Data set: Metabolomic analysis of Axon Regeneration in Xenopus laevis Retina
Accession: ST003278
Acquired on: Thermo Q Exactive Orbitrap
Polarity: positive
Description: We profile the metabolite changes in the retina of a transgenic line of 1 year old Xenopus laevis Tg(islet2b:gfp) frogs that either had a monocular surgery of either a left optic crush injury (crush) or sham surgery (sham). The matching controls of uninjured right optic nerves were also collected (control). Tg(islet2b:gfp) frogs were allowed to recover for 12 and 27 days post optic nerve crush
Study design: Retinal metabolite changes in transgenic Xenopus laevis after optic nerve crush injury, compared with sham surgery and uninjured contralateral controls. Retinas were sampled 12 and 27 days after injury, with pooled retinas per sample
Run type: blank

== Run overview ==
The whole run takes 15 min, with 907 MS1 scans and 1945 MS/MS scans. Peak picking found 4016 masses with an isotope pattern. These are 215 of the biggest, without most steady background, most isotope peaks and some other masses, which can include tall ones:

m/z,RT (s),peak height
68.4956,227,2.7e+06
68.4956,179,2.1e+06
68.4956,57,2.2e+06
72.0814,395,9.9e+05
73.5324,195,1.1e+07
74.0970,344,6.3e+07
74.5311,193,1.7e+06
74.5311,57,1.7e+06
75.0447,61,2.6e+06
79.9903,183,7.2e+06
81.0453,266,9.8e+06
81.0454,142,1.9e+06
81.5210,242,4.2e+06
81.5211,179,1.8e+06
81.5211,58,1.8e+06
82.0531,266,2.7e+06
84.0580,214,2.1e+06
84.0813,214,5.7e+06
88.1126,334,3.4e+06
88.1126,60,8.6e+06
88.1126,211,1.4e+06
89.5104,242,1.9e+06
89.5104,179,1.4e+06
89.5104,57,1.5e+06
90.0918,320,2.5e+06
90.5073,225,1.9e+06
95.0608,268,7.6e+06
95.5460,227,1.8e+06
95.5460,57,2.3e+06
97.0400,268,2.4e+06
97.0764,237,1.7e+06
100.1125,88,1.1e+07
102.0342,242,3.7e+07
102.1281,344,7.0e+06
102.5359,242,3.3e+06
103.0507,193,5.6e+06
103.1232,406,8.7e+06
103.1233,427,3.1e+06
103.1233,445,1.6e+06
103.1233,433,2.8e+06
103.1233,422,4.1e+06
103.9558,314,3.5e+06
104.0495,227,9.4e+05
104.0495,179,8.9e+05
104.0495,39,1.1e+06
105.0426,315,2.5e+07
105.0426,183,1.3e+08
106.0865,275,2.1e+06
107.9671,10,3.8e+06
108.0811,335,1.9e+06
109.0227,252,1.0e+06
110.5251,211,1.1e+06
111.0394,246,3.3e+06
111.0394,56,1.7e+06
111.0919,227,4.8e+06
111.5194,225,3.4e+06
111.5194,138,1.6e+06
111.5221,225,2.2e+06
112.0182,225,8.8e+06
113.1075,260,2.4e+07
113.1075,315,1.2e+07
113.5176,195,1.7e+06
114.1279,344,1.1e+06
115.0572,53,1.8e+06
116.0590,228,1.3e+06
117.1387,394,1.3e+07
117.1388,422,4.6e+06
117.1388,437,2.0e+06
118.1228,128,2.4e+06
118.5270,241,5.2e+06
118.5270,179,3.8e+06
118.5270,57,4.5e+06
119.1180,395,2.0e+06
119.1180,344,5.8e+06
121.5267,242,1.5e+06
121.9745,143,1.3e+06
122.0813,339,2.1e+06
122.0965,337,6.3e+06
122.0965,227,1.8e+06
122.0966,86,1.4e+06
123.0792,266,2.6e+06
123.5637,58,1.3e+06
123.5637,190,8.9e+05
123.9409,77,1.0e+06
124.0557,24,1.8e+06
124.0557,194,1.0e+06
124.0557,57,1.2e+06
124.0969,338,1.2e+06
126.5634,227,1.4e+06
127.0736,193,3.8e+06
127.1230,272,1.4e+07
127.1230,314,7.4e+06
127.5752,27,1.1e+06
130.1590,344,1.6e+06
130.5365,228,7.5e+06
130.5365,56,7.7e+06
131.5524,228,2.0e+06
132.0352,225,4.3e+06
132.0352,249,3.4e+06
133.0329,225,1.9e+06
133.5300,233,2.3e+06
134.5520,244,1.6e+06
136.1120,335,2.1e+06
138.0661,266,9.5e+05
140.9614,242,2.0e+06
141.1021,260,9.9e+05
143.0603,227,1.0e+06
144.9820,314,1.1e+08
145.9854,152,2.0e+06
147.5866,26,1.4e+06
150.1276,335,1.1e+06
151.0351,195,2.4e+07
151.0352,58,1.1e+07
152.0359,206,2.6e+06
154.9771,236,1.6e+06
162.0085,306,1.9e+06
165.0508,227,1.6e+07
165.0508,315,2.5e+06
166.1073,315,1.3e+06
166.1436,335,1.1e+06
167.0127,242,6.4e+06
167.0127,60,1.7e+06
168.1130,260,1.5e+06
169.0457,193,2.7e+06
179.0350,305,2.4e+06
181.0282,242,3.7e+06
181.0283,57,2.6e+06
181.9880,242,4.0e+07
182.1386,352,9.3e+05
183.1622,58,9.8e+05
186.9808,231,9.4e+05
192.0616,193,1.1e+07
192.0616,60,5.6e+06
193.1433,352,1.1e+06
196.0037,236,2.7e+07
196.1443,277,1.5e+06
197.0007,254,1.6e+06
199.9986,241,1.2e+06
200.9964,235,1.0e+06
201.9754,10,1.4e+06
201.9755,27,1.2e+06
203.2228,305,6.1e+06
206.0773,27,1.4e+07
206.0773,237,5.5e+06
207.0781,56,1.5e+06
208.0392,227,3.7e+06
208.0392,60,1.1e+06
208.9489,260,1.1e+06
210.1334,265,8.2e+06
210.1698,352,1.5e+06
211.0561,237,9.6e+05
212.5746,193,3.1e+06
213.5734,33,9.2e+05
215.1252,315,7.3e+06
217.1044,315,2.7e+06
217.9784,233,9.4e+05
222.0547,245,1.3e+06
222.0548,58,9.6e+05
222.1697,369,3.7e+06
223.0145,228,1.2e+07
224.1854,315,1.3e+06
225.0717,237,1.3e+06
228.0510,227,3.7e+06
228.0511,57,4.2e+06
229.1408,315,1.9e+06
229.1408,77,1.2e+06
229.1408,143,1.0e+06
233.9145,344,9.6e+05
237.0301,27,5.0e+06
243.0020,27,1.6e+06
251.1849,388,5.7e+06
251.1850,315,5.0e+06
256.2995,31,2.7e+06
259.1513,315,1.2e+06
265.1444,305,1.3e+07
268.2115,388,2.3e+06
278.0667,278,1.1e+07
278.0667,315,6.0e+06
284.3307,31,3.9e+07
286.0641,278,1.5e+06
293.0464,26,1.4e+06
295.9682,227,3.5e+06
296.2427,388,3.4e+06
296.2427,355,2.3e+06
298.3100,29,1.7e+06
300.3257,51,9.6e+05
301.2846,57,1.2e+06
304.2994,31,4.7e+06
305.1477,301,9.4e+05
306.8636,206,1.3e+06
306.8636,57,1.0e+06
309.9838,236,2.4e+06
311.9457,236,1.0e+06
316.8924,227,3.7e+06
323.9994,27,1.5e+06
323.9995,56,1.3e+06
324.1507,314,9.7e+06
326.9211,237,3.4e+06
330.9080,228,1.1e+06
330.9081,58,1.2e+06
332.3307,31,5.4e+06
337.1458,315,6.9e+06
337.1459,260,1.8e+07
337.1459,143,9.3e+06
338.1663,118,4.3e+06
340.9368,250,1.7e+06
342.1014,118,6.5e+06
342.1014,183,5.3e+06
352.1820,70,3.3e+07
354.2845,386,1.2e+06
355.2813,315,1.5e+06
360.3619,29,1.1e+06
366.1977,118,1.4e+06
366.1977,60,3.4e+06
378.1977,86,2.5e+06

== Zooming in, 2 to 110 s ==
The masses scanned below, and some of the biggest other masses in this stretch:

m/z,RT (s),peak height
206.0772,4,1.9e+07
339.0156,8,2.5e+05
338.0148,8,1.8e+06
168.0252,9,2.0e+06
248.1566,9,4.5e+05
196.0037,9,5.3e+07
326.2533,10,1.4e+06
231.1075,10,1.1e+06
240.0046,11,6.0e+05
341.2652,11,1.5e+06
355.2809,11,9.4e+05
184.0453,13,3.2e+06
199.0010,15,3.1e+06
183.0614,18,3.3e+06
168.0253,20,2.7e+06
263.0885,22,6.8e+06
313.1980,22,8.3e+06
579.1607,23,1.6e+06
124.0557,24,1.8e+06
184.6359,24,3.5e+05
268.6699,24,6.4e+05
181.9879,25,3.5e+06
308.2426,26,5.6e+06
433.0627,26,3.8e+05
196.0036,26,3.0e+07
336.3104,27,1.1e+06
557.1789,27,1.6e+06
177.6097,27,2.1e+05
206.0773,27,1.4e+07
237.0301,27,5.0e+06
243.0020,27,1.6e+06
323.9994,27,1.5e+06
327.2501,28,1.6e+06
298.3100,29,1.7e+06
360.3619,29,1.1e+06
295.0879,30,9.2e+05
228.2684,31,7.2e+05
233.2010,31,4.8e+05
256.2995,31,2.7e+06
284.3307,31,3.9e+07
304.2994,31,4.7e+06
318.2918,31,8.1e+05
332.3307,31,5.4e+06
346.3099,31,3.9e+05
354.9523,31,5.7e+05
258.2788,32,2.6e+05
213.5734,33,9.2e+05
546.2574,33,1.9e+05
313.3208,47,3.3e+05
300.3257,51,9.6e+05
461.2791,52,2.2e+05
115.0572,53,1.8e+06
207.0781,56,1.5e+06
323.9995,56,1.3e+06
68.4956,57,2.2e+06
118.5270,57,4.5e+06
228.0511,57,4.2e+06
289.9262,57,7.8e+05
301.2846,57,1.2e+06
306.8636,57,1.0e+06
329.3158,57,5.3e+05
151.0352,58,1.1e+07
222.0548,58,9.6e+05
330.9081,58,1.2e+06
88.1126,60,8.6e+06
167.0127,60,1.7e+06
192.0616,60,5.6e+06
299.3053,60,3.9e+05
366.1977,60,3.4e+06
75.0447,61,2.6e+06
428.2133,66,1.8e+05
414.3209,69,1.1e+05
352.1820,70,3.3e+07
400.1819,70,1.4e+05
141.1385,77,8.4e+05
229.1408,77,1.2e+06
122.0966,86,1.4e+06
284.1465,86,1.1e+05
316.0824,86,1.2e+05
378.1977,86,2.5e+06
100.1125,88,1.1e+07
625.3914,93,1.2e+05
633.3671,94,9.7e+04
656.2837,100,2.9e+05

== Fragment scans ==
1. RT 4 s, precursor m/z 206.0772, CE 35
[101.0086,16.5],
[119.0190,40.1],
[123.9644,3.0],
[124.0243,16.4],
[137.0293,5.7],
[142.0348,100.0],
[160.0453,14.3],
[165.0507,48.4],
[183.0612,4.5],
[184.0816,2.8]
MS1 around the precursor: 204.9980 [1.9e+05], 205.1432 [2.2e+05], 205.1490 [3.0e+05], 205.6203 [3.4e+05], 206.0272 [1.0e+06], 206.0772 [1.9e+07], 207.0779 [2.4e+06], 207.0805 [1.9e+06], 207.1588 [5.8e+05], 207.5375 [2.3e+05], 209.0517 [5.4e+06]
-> Reads as magnesium adduct ion (MgC8H12N3O2+).

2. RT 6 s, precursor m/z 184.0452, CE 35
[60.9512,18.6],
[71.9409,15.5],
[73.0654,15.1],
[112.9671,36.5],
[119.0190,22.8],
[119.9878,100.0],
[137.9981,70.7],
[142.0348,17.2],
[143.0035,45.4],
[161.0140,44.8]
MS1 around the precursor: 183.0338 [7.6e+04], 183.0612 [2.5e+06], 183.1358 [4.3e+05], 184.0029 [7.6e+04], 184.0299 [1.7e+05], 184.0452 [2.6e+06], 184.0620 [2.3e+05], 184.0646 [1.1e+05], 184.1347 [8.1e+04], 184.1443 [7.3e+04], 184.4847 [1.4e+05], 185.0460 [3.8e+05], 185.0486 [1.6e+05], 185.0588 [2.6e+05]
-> Neutral losses: C2H2O to 142.0348. No formula scored well. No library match.

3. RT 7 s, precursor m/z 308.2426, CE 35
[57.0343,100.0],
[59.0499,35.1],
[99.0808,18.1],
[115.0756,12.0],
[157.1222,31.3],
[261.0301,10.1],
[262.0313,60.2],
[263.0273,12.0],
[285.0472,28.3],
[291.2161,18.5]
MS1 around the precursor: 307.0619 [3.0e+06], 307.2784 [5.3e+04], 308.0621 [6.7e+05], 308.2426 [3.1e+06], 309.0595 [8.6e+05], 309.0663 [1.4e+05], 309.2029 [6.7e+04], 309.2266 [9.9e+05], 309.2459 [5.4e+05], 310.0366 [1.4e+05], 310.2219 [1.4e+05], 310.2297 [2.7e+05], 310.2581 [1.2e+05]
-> C15H34NO5+; most likely C15H30O5 as [M+NH4]+. No structure assigned.
Peak formulas, by exact mass:
  m/z 157.1222 C9H17O2+
  m/z 115.0756 C6H11O2+
  m/z 99.0808 C6H11O+
  m/z 59.0499 C3H7O+
  m/z 57.0343 C3H5O+

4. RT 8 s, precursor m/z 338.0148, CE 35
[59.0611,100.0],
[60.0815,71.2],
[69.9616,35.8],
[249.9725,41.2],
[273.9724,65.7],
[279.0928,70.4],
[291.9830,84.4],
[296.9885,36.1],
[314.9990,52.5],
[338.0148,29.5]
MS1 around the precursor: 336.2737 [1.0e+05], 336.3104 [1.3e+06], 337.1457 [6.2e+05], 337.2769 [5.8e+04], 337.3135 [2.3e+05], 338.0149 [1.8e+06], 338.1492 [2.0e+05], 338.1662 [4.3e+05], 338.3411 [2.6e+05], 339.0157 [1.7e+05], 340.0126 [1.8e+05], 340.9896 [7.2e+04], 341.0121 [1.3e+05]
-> No formula scored well. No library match.

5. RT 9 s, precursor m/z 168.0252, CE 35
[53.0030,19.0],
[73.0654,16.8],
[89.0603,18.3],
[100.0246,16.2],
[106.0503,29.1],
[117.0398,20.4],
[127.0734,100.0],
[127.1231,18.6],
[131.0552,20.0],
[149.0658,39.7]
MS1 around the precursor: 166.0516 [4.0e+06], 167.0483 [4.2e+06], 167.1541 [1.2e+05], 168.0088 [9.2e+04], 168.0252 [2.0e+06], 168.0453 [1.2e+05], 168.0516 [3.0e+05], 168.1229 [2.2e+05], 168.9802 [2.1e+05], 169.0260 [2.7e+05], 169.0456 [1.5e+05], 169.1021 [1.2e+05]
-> No formula scored well. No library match.

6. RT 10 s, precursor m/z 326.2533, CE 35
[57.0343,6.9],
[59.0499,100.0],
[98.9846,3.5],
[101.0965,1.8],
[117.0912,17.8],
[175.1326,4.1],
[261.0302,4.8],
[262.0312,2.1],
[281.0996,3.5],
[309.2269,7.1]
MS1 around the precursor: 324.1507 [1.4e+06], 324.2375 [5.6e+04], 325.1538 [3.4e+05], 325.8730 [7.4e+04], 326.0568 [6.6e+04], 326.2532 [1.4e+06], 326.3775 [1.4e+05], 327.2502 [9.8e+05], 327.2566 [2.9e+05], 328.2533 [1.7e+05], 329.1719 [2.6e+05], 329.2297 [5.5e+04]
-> [M+NH4]+ of C15H32O6; probably PPG (5), CC(O)COC(C)COC(C)COC(C)COC(C)CO or a near isomer. Class: Organooxygen compounds.
Peak formulas, by exact mass:
  m/z 309.2269 C15H33O6+
  m/z 175.1326 C9H19O3+
  m/z 117.0912 C6H13O2+
  m/z 59.0499 C3H7O+
  m/z 57.0343 C3H5O+
Possible structures for C15H32O6 [M+NH4]+ (probability):
  PPG (5), CC(O)COC(C)COC(C)COC(C)COC(C)CO 0.35
  OCCCOCCCOCCCOCCCOCCCO 0.09
  CC(O)COCC(C)OC(C)COCC(C)OC(C)CO 0.03
  other 0.53

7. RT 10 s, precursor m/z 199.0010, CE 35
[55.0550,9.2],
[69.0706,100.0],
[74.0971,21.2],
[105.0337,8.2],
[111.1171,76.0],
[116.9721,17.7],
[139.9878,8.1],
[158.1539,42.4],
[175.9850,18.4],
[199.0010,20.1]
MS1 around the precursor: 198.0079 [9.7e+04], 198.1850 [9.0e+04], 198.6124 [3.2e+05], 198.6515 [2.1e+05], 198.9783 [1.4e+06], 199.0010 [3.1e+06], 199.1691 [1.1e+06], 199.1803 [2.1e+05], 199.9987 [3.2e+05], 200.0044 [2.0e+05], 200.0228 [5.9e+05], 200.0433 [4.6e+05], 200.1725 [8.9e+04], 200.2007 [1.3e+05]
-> No formula scored well. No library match. The spectrum may be mixed.

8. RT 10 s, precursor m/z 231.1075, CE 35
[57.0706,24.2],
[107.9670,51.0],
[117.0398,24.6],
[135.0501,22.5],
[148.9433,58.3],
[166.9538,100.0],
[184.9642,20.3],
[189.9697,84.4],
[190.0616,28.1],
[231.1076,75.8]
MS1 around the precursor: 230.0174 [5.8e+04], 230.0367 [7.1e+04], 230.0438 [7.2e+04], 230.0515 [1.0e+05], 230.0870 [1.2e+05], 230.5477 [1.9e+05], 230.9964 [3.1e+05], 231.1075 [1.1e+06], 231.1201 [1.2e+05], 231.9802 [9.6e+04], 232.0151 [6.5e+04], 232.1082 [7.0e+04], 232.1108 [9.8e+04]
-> No formula scored well. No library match.

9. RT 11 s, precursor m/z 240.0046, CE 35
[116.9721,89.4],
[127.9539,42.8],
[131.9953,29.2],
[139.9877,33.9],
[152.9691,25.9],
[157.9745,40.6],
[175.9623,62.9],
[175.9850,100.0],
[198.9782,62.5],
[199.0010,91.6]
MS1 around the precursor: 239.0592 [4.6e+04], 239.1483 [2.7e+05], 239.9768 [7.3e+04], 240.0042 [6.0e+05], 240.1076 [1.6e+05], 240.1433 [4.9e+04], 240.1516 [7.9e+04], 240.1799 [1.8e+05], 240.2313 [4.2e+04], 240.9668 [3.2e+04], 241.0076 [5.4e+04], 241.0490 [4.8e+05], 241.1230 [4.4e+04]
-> Reads as inorganic or metal-containing ion. The spectrum may be mixed.

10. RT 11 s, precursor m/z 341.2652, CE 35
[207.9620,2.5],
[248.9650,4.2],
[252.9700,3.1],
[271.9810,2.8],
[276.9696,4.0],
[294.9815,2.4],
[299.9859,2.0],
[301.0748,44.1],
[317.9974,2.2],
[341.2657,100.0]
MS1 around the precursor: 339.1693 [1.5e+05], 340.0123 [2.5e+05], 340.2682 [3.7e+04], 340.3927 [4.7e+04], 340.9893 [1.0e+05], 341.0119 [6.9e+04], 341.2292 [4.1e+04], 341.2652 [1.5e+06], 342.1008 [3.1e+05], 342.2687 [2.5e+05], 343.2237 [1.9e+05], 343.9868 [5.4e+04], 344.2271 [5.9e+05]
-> Ion formula probably C18H38NaO4+. This ion alone may not settle the call.

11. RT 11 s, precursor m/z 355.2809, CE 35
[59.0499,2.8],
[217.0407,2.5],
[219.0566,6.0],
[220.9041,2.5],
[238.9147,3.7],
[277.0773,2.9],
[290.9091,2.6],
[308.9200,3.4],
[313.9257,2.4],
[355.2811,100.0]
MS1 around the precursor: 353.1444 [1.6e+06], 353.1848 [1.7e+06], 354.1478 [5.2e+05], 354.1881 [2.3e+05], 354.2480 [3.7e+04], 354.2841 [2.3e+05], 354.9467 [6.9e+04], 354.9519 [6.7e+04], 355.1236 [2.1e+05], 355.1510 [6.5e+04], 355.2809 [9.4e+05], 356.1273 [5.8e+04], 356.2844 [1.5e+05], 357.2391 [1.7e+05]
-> No formula scored well. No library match.

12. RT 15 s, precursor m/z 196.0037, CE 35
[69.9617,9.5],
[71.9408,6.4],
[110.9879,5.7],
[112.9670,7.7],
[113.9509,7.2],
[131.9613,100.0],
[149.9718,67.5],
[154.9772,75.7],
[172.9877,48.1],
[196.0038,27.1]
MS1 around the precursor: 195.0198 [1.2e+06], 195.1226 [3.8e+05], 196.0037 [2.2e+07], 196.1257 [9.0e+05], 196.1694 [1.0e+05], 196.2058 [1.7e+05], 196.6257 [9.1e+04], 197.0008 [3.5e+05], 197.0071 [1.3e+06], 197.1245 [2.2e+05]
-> Reads as inorganic or metal-containing ion.

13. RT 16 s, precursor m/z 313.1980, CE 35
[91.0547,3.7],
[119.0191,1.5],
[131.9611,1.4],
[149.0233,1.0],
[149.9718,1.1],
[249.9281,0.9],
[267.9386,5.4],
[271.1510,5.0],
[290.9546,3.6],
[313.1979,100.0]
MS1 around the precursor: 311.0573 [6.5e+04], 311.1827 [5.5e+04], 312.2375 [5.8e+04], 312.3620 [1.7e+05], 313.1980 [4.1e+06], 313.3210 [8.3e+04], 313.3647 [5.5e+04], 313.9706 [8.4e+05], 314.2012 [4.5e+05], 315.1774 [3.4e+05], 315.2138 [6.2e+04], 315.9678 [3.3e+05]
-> Ion formula C15H30NaO5+; adduct and structure open. This ion alone may not settle the call.

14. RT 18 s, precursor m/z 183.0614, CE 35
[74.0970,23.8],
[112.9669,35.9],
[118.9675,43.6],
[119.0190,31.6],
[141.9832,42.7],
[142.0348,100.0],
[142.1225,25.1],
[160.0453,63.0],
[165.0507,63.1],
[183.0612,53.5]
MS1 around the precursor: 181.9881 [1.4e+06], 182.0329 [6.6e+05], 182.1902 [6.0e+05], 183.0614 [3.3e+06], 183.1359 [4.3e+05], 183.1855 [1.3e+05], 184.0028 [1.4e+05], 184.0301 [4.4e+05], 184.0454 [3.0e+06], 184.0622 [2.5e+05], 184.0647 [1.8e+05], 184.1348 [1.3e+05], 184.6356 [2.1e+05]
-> Neutral losses: H2O to 165.0507. No formula scored well. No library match.

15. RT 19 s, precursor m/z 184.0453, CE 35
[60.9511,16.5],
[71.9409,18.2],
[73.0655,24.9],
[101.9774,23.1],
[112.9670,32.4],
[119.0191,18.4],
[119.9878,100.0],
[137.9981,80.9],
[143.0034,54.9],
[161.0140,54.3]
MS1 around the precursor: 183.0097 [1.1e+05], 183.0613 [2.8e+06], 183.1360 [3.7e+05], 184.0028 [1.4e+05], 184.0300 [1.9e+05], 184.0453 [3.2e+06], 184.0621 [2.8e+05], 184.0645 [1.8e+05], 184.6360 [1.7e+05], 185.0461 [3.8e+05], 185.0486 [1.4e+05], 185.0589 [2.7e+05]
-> No formula scored well. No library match.

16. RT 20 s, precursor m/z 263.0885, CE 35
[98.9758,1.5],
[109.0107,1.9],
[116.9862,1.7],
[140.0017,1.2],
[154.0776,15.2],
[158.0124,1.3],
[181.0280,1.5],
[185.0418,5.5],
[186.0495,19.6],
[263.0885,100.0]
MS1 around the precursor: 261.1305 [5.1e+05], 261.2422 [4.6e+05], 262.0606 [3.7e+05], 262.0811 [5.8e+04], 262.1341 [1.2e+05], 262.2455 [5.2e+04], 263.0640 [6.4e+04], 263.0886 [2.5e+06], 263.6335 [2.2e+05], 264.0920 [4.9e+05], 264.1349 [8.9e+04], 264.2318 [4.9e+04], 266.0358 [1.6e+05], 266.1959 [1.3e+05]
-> Tentatively triphenylsulfonium, c1ccc([S+](c2ccccc2)c2ccccc2)cc1 or a related isomer (C18H15S, [M]+).
Peak formulas, by exact mass:
  m/z 263.0885 C18H15S+ precursor
  m/z 186.0495 C12H10S+•
  m/z 185.0418 C12H9S+
  m/z 154.0776 C12H10+•
  m/z 109.0107 C6H5S+
Possible structures for C18H15S [M]+ (probability):
  triphenylsulfonium, c1ccc([S+](c2ccccc2)c2ccccc2)cc1 0.49
  other 0.51

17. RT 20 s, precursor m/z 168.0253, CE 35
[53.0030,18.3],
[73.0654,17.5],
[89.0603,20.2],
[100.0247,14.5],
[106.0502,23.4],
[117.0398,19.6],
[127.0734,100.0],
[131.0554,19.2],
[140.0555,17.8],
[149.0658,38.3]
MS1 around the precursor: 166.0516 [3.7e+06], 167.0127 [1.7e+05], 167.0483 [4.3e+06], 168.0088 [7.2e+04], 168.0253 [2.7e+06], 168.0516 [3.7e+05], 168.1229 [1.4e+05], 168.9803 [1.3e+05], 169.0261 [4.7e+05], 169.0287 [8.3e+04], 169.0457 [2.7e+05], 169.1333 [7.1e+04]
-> No formula scored well. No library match.

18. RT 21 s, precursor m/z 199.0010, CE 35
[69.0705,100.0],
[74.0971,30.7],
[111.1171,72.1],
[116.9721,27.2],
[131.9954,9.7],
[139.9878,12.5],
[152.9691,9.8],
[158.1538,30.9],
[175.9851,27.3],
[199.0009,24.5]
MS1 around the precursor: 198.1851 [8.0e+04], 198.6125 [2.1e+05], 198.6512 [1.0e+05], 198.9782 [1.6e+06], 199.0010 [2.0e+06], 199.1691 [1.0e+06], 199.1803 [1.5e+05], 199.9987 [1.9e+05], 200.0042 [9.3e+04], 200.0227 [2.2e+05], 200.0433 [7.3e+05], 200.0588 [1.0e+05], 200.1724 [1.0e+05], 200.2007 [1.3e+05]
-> No formula scored well. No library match. The spectrum may be mixed.

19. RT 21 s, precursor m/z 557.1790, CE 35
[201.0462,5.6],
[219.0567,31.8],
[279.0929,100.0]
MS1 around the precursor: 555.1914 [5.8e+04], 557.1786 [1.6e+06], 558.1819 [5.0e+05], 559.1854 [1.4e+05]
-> Ion formula C36H31O2P2+; adduct and structure open.

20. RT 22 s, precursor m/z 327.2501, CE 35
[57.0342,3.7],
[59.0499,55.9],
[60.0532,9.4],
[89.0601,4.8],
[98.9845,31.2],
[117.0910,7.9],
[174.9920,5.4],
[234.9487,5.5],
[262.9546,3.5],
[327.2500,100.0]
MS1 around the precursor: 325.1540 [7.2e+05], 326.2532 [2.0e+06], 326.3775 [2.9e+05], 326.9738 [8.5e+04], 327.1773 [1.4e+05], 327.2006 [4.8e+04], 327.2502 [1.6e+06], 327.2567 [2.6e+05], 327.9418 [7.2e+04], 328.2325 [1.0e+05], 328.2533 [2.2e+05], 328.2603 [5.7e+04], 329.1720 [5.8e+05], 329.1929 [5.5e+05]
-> Fragments with one fitting formula: 117.0910 C6H13O2+, 89.0601 C4H9O2+. No formula scored well. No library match.

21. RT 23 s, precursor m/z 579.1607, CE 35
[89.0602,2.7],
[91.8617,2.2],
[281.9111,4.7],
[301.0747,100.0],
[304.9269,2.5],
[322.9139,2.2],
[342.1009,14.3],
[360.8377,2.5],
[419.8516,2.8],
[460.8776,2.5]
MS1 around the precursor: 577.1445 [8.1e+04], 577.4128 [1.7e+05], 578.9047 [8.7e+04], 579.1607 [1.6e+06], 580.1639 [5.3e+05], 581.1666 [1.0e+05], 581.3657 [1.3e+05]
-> Ion formula C36H30NaO2P2+; adduct and structure open. This ion alone may not settle the call.

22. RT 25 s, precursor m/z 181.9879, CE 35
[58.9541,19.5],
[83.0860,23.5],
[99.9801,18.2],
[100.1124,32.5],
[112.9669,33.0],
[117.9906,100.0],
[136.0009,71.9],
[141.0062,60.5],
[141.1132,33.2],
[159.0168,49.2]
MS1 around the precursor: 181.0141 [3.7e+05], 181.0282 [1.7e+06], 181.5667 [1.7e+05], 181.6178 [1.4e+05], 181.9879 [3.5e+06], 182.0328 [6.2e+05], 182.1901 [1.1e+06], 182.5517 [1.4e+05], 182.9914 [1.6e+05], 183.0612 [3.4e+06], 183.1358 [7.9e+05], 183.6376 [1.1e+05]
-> No formula scored well. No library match.

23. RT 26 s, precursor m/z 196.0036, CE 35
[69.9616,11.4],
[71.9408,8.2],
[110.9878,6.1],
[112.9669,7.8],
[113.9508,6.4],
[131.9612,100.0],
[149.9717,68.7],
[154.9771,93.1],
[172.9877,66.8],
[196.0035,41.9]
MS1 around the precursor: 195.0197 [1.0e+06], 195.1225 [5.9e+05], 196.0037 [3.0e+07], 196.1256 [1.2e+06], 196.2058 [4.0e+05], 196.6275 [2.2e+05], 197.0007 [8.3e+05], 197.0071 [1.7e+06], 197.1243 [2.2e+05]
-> Reads as inorganic or metal-containing ion.

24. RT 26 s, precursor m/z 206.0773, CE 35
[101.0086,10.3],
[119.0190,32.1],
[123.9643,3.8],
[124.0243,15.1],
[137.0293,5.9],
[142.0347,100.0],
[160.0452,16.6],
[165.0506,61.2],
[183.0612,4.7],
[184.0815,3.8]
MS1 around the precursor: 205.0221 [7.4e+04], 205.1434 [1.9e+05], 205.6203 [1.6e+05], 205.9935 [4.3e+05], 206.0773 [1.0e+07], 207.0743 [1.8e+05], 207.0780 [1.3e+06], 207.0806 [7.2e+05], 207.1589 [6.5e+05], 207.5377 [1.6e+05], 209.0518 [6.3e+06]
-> Reads as magnesium adduct ion (MgC8H12N3O2+).

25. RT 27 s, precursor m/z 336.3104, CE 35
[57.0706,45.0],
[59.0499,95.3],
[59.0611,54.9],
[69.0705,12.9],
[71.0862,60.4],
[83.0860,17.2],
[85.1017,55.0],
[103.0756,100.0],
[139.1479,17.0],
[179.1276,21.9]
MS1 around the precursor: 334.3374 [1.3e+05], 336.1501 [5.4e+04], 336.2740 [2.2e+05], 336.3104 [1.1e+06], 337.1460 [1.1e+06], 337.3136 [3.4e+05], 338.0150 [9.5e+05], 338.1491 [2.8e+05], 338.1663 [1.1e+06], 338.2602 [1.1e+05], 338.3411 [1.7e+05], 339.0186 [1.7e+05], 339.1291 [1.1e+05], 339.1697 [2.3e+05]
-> C18H42NO4+; most likely C18H38O4 as [M+NH4]+. No structure assigned.
Peak formulas, by exact mass:
  m/z 179.1276 C8H19O4+
  m/z 139.1479 C10H19+
  m/z 103.0756 C5H11O2+
  m/z 85.1017 C6H13+
  m/z 83.0860 C6H11+
  m/z 71.0862 C5H11+
  m/z 69.0705 C5H9+
  m/z 59.0499 C3H7O+
  m/z 57.0706 C4H9+

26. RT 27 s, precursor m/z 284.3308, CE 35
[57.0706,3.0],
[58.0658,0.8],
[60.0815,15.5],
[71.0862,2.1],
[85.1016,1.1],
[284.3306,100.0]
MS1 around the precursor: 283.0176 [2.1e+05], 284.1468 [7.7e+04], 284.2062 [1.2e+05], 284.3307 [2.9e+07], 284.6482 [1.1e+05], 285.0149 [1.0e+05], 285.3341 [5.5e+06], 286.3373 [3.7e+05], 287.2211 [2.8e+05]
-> C19H42N+; most likely C19H42N as [M]+. No structure assigned.
Peak formulas, by exact mass:
  m/z 284.3306 C19H42N+ precursor
  m/z 85.1016 C6H13+
  m/z 71.0862 C5H11+
  m/z 60.0815 C3H10N+
  m/z 58.0658 C3H8N+
  m/z 57.0706 C4H9+
Possible structures for C19H42N [M]+ (probability):
  cetrimonium, CCCCCCCCCCCCCCCC[N+](C)(C)C 0.14
  other 0.86

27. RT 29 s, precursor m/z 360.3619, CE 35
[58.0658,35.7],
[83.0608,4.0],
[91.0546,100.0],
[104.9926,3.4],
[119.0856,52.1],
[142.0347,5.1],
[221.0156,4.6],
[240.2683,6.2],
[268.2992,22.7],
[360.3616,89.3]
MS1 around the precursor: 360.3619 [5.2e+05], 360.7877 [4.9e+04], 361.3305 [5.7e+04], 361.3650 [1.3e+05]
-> C25H46N+; most likely C25H46N as [M]+. No structure assigned. Class: Benzene and substituted derivatives.
Peak formulas, by exact mass:
  m/z 360.3616 C25H46N+ precursor
  m/z 240.2683 C16H34N+
  m/z 119.0856 C9H11+
  m/z 91.0546 C7H7+
  m/z 58.0658 C3H8N+
Possible structures for C25H46N [M]+ (probability):
  (4-ethylphenyl)methyl-dimethyl-tetradecylazanium, CCCCCCCCCCCCCC[N+](C)(C)Cc1ccc(CC)cc1 0.49
  Cetalkonium, CCCCCCCCCCCCCCCC[N+](C)(C)Cc1ccccc1 0.13
  other 0.38

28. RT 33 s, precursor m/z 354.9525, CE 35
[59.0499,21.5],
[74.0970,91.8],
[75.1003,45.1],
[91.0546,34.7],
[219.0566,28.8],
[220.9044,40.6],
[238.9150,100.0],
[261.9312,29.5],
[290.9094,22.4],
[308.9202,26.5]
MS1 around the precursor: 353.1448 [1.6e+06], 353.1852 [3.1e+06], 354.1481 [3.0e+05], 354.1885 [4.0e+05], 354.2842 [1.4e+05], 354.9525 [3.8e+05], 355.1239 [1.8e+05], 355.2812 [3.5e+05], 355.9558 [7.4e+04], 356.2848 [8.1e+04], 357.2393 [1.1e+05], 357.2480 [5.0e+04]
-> Fragments with one fitting formula: 91.0546 C7H7+, 74.0970 C4H12N+. No formula scored well. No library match. The spectrum may be mixed.

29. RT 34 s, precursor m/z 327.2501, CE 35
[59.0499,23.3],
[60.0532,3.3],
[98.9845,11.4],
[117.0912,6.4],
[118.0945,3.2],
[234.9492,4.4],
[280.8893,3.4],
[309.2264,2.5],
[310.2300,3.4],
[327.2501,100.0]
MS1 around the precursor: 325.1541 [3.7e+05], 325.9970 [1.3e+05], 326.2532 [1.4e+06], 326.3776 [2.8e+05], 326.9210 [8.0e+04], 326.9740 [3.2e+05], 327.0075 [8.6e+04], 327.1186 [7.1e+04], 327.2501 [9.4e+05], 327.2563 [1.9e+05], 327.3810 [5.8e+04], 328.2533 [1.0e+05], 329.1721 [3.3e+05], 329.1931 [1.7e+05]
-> Fragments with one fitting formula: 117.0912 C6H13O2+. No formula scored well. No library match.

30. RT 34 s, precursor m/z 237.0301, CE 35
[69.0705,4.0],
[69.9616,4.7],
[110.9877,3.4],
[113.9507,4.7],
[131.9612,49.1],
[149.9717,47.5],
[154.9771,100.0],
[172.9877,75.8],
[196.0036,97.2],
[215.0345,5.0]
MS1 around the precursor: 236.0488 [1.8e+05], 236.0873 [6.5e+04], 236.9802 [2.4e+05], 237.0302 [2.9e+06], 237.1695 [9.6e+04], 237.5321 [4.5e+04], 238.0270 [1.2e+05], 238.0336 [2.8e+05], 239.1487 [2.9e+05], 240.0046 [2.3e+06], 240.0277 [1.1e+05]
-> Reads as inorganic or metal-containing ion.

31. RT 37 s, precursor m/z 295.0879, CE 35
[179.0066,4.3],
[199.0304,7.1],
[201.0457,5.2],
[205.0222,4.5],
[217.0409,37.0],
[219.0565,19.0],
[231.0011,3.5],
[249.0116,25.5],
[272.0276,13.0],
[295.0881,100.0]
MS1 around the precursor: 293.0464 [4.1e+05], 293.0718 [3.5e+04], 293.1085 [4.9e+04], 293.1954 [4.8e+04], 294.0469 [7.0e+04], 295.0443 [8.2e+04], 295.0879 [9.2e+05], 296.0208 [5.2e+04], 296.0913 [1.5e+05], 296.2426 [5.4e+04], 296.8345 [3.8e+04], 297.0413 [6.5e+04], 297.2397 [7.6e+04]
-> C18H16O2P+; most likely C18H15O2P as [M+H]+. No structure assigned. Class: Benzene and substituted derivatives.
Peak formulas, by exact mass:
  m/z 295.0881 C18H16O2P+ precursor
  m/z 219.0565 C12H12O2P+
  m/z 217.0409 C12H10O2P+
Possible structures for C18H15O2P [M+H]+ (probability):
  O=P(c1ccccc1)(c1ccccc1)c1ccccc1O 0.37
  Phenol, 4-(diphenylphosphinyl)-, O=P(c1ccccc1)(c1ccccc1)c1ccc(O)cc1 0.04
  c1ccc(P2(c3ccccc3)(c3ccccc3)OO2)cc1 0.03
  other 0.56

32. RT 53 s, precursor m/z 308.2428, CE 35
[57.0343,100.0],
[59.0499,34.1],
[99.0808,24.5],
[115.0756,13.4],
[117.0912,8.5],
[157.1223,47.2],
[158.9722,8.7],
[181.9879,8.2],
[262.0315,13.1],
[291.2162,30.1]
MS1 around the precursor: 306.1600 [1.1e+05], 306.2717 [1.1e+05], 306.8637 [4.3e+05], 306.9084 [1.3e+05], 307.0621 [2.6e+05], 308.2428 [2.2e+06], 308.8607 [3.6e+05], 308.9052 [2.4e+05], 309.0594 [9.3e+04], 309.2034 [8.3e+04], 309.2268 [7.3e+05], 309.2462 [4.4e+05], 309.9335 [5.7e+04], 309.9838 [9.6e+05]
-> C15H34NO5+; most likely C15H30O5 as [M+NH4]+. No structure assigned.
Peak formulas, by exact mass:
  m/z 291.2162 C15H31O5+
  m/z 157.1223 C9H17O2+
  m/z 117.0912 C6H13O2+
  m/z 115.0756 C6H11O2+
  m/z 99.0808 C6H11O+
  m/z 59.0499 C3H7O+
  m/z 57.0343 C3H5O+
Possible structures for C15H30O5 [M+NH4]+ (probability):
  C=CCOCC(C)OCC(C)OCC(C)OCC(C)O 0.43
  2-[2-[2-(2-prop-2-enoxypropoxy)propoxy]propoxy]propan-1-ol, C=CCOC(C)COC(C)COC(C)COC(C)CO 0.09
  CC1COC(C)COC(C)COC(C)COC(C)CO1 (in silico) 0.03
  other 0.45

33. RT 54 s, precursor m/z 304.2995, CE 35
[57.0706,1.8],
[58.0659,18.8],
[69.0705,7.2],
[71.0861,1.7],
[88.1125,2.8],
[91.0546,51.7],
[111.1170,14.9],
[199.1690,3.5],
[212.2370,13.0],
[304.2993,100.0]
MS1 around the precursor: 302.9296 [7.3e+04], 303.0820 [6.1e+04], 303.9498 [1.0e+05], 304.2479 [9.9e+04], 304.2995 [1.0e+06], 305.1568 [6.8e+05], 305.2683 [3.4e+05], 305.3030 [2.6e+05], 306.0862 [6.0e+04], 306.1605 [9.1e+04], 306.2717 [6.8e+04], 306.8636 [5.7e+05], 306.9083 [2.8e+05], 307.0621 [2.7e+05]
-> [M]+ of C21H38N: Benzododecinium, CCCCCCCCCCCC[N+](C)(C)Cc1ccccc1, or an isomer much like it. Class: Benzene and substituted derivatives.
Peak formulas, by exact mass:
  m/z 304.2993 C21H38N+ precursor
  m/z 212.2370 C14H30N+
  m/z 111.1170 C8H15+
  m/z 91.0546 C7H7+
  m/z 88.1125 C5H14N+
  m/z 69.0705 C5H9+
  m/z 58.0659 C3H8N+

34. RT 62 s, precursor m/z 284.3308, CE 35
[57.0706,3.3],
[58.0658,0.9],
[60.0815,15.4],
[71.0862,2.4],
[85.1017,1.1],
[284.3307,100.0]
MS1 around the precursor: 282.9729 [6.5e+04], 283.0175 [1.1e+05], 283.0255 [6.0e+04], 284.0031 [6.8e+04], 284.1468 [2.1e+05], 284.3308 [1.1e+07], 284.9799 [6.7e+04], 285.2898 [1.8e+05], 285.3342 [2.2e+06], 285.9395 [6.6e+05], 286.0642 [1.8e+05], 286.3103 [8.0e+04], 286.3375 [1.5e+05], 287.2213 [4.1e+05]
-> C19H42N+; most likely C19H42N as [M]+. No structure assigned. Class: Organonitrogen compounds.
Peak formulas, by exact mass:
  m/z 284.3307 C19H42N+ precursor
  m/z 85.1017 C6H13+
  m/z 71.0862 C5H11+
  m/z 60.0815 C3H10N+
  m/z 58.0658 C3H8N+
  m/z 57.0706 C4H9+
Possible structures for C19H42N [M]+ (probability):
  cetrimonium, CCCCCCCCCCCCCCCC[N+](C)(C)C 0.14
  other 0.86

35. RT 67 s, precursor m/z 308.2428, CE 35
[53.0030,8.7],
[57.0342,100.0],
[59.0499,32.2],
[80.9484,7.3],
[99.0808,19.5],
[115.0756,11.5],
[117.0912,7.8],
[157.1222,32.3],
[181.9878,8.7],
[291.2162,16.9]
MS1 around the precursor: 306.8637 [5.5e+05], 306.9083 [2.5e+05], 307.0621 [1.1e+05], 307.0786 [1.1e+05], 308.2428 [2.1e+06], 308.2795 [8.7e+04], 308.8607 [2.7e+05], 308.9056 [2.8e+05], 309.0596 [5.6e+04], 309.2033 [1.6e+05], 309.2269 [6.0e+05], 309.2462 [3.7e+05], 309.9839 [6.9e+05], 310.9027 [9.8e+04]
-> C15H34NO5+; most likely C15H30O5 as [M+NH4]+. No structure assigned.
Peak formulas, by exact mass:
  m/z 291.2162 C15H31O5+
  m/z 157.1222 C9H17O2+
  m/z 117.0912 C6H13O2+
  m/z 115.0756 C6H11O2+
  m/z 99.0808 C6H11O+
  m/z 59.0499 C3H7O+
  m/z 57.0342 C3H5O+
  m/z 53.0030 C3HO+
Possible structures for C15H30O5 [M+NH4]+ (probability):
  C=CCOCC(C)OCC(C)OCC(C)OCC(C)O 0.43
  2-[2-[2-(2-prop-2-enoxypropoxy)propoxy]propoxy]propan-1-ol, C=CCOC(C)COC(C)COC(C)COC(C)CO 0.09
  CC1COC(C)COC(C)COC(C)COC(C)CO1 (in silico) 0.03
  other 0.45

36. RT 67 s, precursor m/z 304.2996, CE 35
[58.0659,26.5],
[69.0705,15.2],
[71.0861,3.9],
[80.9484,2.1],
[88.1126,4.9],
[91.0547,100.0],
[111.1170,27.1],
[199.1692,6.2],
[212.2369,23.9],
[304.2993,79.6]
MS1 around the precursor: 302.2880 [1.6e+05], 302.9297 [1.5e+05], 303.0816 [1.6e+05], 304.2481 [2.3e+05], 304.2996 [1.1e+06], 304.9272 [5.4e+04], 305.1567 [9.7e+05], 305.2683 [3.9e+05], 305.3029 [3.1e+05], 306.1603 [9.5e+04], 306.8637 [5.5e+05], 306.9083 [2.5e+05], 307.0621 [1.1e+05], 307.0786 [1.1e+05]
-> [M]+ of C21H38N: Benzododecinium, CCCCCCCCCCCC[N+](C)(C)Cc1ccccc1, or an isomer much like it. Class: Benzene and substituted derivatives.
Peak formulas, by exact mass:
  m/z 304.2993 C21H38N+ precursor
  m/z 212.2369 C14H30N+
  m/z 111.1170 C8H15+
  m/z 91.0547 C7H7+
  m/z 88.1126 C5H14N+
  m/z 69.0705 C5H9+
  m/z 58.0659 C3H8N+

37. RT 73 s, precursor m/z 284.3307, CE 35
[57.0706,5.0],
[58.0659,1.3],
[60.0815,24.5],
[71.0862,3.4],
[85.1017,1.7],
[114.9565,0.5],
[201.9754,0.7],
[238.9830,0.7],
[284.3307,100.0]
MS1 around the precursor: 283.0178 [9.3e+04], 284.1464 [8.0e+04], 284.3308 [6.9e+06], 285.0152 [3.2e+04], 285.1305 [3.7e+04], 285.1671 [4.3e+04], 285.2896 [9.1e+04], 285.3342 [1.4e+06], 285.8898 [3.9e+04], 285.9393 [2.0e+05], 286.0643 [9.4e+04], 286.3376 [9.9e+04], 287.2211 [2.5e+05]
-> C19H42N+; most likely C19H42N as [M]+. No structure assigned. Class: Organonitrogen compounds.
Peak formulas, by exact mass:
  m/z 284.3307 C19H42N+ precursor
  m/z 85.1017 C6H13+
  m/z 71.0862 C5H11+
  m/z 60.0815 C3H10N+
  m/z 58.0659 C3H8N+
  m/z 57.0706 C4H9+
Possible structures for C19H42N [M]+ (probability):
  cetrimonium, CCCCCCCCCCCCCCCC[N+](C)(C)C 0.14
  other 0.86

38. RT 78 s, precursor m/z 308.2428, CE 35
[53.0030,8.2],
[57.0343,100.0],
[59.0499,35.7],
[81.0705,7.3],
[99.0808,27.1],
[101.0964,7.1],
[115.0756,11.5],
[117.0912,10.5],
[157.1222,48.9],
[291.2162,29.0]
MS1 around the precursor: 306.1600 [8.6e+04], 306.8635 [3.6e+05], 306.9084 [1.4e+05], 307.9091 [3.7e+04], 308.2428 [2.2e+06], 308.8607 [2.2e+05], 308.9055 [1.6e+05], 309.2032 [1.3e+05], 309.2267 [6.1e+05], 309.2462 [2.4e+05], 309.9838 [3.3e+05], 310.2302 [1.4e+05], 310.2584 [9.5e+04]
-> C15H34NO5+; most likely C15H30O5 as [M+NH4]+. No structure assigned.
Peak formulas, by exact mass:
  m/z 291.2162 C15H31O5+
  m/z 157.1222 C9H17O2+
  m/z 117.0912 C6H13O2+
  m/z 115.0756 C6H11O2+
  m/z 101.0964 C6H13O+
  m/z 99.0808 C6H11O+
  m/z 81.0705 C6H9+
  m/z 59.0499 C3H7O+
  m/z 57.0343 C3H5O+
  m/z 53.0030 C3HO+
Possible structures for C15H30O5 [M+NH4]+ (probability):
  C=CCOCC(C)OCC(C)OCC(C)OCC(C)O 0.43
  2-[2-[2-(2-prop-2-enoxypropoxy)propoxy]propoxy]propan-1-ol, C=CCOC(C)COC(C)COC(C)COC(C)CO 0.09
  CC1COC(C)COC(C)COC(C)COC(C)CO1 (in silico) 0.03
  other 0.45

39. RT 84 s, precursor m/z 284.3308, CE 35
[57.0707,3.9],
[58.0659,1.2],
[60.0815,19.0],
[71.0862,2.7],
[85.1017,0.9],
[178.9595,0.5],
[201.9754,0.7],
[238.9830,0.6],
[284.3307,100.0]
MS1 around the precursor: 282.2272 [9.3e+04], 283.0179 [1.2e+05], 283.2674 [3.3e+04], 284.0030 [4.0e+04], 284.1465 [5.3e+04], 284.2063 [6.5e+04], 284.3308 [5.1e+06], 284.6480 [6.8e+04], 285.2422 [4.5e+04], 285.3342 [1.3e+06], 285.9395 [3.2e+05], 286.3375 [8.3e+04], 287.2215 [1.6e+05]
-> C19H42N+; most likely C19H42N as [M]+. No structure assigned. Class: Organonitrogen compounds.
Peak formulas, by exact mass:
  m/z 284.3307 C19H42N+ precursor
  m/z 85.1017 C6H13+
  m/z 71.0862 C5H11+
  m/z 60.0815 C3H10N+
  m/z 58.0659 C3H8N+
  m/z 57.0707 C4H9+
Possible structures for C19H42N [M]+ (probability):
  cetrimonium, CCCCCCCCCCCCCCCC[N+](C)(C)C 0.14
  other 0.86

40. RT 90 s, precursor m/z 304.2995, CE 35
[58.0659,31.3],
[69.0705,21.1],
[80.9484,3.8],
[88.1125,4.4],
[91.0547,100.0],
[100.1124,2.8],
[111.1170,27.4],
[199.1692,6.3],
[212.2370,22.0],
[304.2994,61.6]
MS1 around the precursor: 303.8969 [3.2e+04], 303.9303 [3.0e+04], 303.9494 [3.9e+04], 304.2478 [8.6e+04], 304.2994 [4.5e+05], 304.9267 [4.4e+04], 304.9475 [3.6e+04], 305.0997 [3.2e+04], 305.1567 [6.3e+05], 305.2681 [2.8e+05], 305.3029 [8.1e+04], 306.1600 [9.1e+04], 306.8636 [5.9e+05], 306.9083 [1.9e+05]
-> [M]+ of C21H38N: Benzododecinium, CCCCCCCCCCCC[N+](C)(C)Cc1ccccc1, or an isomer much like it. Class: Benzene and substituted derivatives.
Peak formulas, by exact mass:
  m/z 304.2994 C21H38N+ precursor
  m/z 212.2370 C14H30N+
  m/z 111.1170 C8H15+
  m/z 91.0547 C7H7+
  m/z 88.1125 C5H14N+
  m/z 69.0705 C5H9+
  m/z 58.0659 C3H8N+

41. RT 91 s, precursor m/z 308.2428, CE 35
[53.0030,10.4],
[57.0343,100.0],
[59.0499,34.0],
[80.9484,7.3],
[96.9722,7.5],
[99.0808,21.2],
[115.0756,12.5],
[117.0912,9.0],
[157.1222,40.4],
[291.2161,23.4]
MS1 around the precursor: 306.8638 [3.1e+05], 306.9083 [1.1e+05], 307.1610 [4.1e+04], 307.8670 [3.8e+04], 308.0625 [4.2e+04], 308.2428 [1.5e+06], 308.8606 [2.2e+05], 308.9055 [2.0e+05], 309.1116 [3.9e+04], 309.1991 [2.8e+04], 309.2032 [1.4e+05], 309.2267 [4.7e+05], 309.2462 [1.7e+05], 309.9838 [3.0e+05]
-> C15H34NO5+; most likely C15H30O5 as [M+NH4]+. No structure assigned.
Peak formulas, by exact mass:
  m/z 157.1222 C9H17O2+
  m/z 117.0912 C6H13O2+
  m/z 115.0756 C6H11O2+
  m/z 99.0808 C6H11O+
  m/z 59.0499 C3H7O+
  m/z 57.0343 C3H5O+
  m/z 53.0030 C3HO+
Possible structures for C15H30O5 [M+NH4]+ (probability):
  C=CCOCC(C)OCC(C)OCC(C)OCC(C)O 0.43
  2-[2-[2-(2-prop-2-enoxypropoxy)propoxy]propoxy]propan-1-ol, C=CCOC(C)COC(C)COC(C)COC(C)CO 0.09
  CC1COC(C)COC(C)COC(C)COC(C)CO1 (in silico) 0.03
  other 0.45

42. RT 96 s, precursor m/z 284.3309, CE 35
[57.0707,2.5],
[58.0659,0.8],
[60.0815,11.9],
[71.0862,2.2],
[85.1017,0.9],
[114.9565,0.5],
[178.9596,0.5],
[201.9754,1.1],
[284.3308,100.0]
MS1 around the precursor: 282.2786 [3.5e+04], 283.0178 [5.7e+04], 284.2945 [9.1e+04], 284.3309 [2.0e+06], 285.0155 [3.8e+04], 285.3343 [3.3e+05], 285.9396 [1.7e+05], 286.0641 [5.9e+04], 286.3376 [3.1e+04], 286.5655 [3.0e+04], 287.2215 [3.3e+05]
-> C19H42N+; most likely C19H42N as [M]+. No structure assigned. Class: Organonitrogen compounds.
Peak formulas, by exact mass:
  m/z 284.3308 C19H42N+ precursor
  m/z 85.1017 C6H13+
  m/z 71.0862 C5H11+
  m/z 60.0815 C3H10N+
  m/z 58.0659 C3H8N+
  m/z 57.0707 C4H9+
Possible structures for C19H42N [M]+ (probability):
  cetrimonium, CCCCCCCCCCCCCCCC[N+](C)(C)C 0.14
  other 0.86

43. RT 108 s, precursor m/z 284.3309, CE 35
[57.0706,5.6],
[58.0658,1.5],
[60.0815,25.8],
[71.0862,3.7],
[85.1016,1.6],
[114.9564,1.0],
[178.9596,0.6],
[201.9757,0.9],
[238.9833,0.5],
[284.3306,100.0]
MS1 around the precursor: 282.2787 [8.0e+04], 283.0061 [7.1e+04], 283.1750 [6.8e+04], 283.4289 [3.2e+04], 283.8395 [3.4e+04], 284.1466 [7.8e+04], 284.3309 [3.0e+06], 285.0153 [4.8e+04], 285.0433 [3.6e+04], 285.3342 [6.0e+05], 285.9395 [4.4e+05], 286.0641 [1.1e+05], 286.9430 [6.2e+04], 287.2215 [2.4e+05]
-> C19H42N+; most likely C19H42N as [M]+. No structure assigned.
Peak formulas, by exact mass:
  m/z 284.3306 C19H42N+ precursor
  m/z 85.1016 C6H13+
  m/z 71.0862 C5H11+
  m/z 60.0815 C3H10N+
  m/z 58.0658 C3H8N+
  m/z 57.0706 C4H9+
Possible structures for C19H42N [M]+ (probability):
  cetrimonium, CCCCCCCCCCCCCCCC[N+](C)(C)C 0.14
  other 0.86

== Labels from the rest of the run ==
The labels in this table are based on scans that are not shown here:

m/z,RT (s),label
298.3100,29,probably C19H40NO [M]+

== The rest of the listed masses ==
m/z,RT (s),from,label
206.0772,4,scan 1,probably a magnesium adduct ion
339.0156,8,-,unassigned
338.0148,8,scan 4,unassigned
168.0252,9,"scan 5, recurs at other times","unassigned (perhaps background, or a peak's tail)"
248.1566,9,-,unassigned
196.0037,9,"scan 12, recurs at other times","probably an inorganic or metal-containing ion (perhaps background, or a peak's tail)"
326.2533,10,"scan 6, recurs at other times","likely PPG (5) or an isomer, C15H32O6 [M+NH4]+, usually a lab contaminant (perhaps background, or a peak's tail)"
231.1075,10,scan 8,unassigned
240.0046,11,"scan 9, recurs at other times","probably an inorganic or metal-containing ion (perhaps background, or a peak's tail)"
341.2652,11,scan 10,tentatively C18H38NaO4+
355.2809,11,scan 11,unassigned
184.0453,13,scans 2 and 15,unassigned
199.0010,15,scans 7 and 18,unassigned
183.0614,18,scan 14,unassigned
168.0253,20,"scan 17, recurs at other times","unassigned (perhaps background, or a peak's tail)"
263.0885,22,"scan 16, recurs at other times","tentatively triphenylsulfonium or an isomer, C18H15S [M]+ (perhaps background, or a peak's tail)"
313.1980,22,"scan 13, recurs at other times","probably C15H30NaO5+ (perhaps background, or a peak's tail)"
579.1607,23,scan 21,probably C36H30NaO2P2+
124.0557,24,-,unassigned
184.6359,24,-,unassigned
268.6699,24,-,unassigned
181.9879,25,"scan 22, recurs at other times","unassigned (perhaps background, or a peak's tail)"
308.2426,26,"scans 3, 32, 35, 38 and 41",probably C15H30O5 [M+NH4]+
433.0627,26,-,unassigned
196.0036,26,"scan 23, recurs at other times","probably an inorganic or metal-containing ion (perhaps background, or a peak's tail)"
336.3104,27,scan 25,probably C18H38O4 [M+NH4]+
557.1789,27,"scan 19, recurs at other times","probably C36H31O2P2+ (perhaps background, or a peak's tail)"
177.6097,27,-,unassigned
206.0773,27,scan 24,probably a magnesium adduct ion
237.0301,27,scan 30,probably an inorganic or metal-containing ion
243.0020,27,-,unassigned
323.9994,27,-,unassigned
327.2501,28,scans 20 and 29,unassigned
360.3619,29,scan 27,probably C25H46N [M]+
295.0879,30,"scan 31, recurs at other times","probably C18H15O2P [M+H]+ (perhaps background, or a peak's tail)"
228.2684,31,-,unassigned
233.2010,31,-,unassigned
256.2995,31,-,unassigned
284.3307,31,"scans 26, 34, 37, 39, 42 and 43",probably C19H42N [M]+
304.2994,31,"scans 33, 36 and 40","Benzododecinium or an isomer, C21H38N [M]+, usually a lab contaminant"
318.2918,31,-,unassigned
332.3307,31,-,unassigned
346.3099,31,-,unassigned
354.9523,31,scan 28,unassigned
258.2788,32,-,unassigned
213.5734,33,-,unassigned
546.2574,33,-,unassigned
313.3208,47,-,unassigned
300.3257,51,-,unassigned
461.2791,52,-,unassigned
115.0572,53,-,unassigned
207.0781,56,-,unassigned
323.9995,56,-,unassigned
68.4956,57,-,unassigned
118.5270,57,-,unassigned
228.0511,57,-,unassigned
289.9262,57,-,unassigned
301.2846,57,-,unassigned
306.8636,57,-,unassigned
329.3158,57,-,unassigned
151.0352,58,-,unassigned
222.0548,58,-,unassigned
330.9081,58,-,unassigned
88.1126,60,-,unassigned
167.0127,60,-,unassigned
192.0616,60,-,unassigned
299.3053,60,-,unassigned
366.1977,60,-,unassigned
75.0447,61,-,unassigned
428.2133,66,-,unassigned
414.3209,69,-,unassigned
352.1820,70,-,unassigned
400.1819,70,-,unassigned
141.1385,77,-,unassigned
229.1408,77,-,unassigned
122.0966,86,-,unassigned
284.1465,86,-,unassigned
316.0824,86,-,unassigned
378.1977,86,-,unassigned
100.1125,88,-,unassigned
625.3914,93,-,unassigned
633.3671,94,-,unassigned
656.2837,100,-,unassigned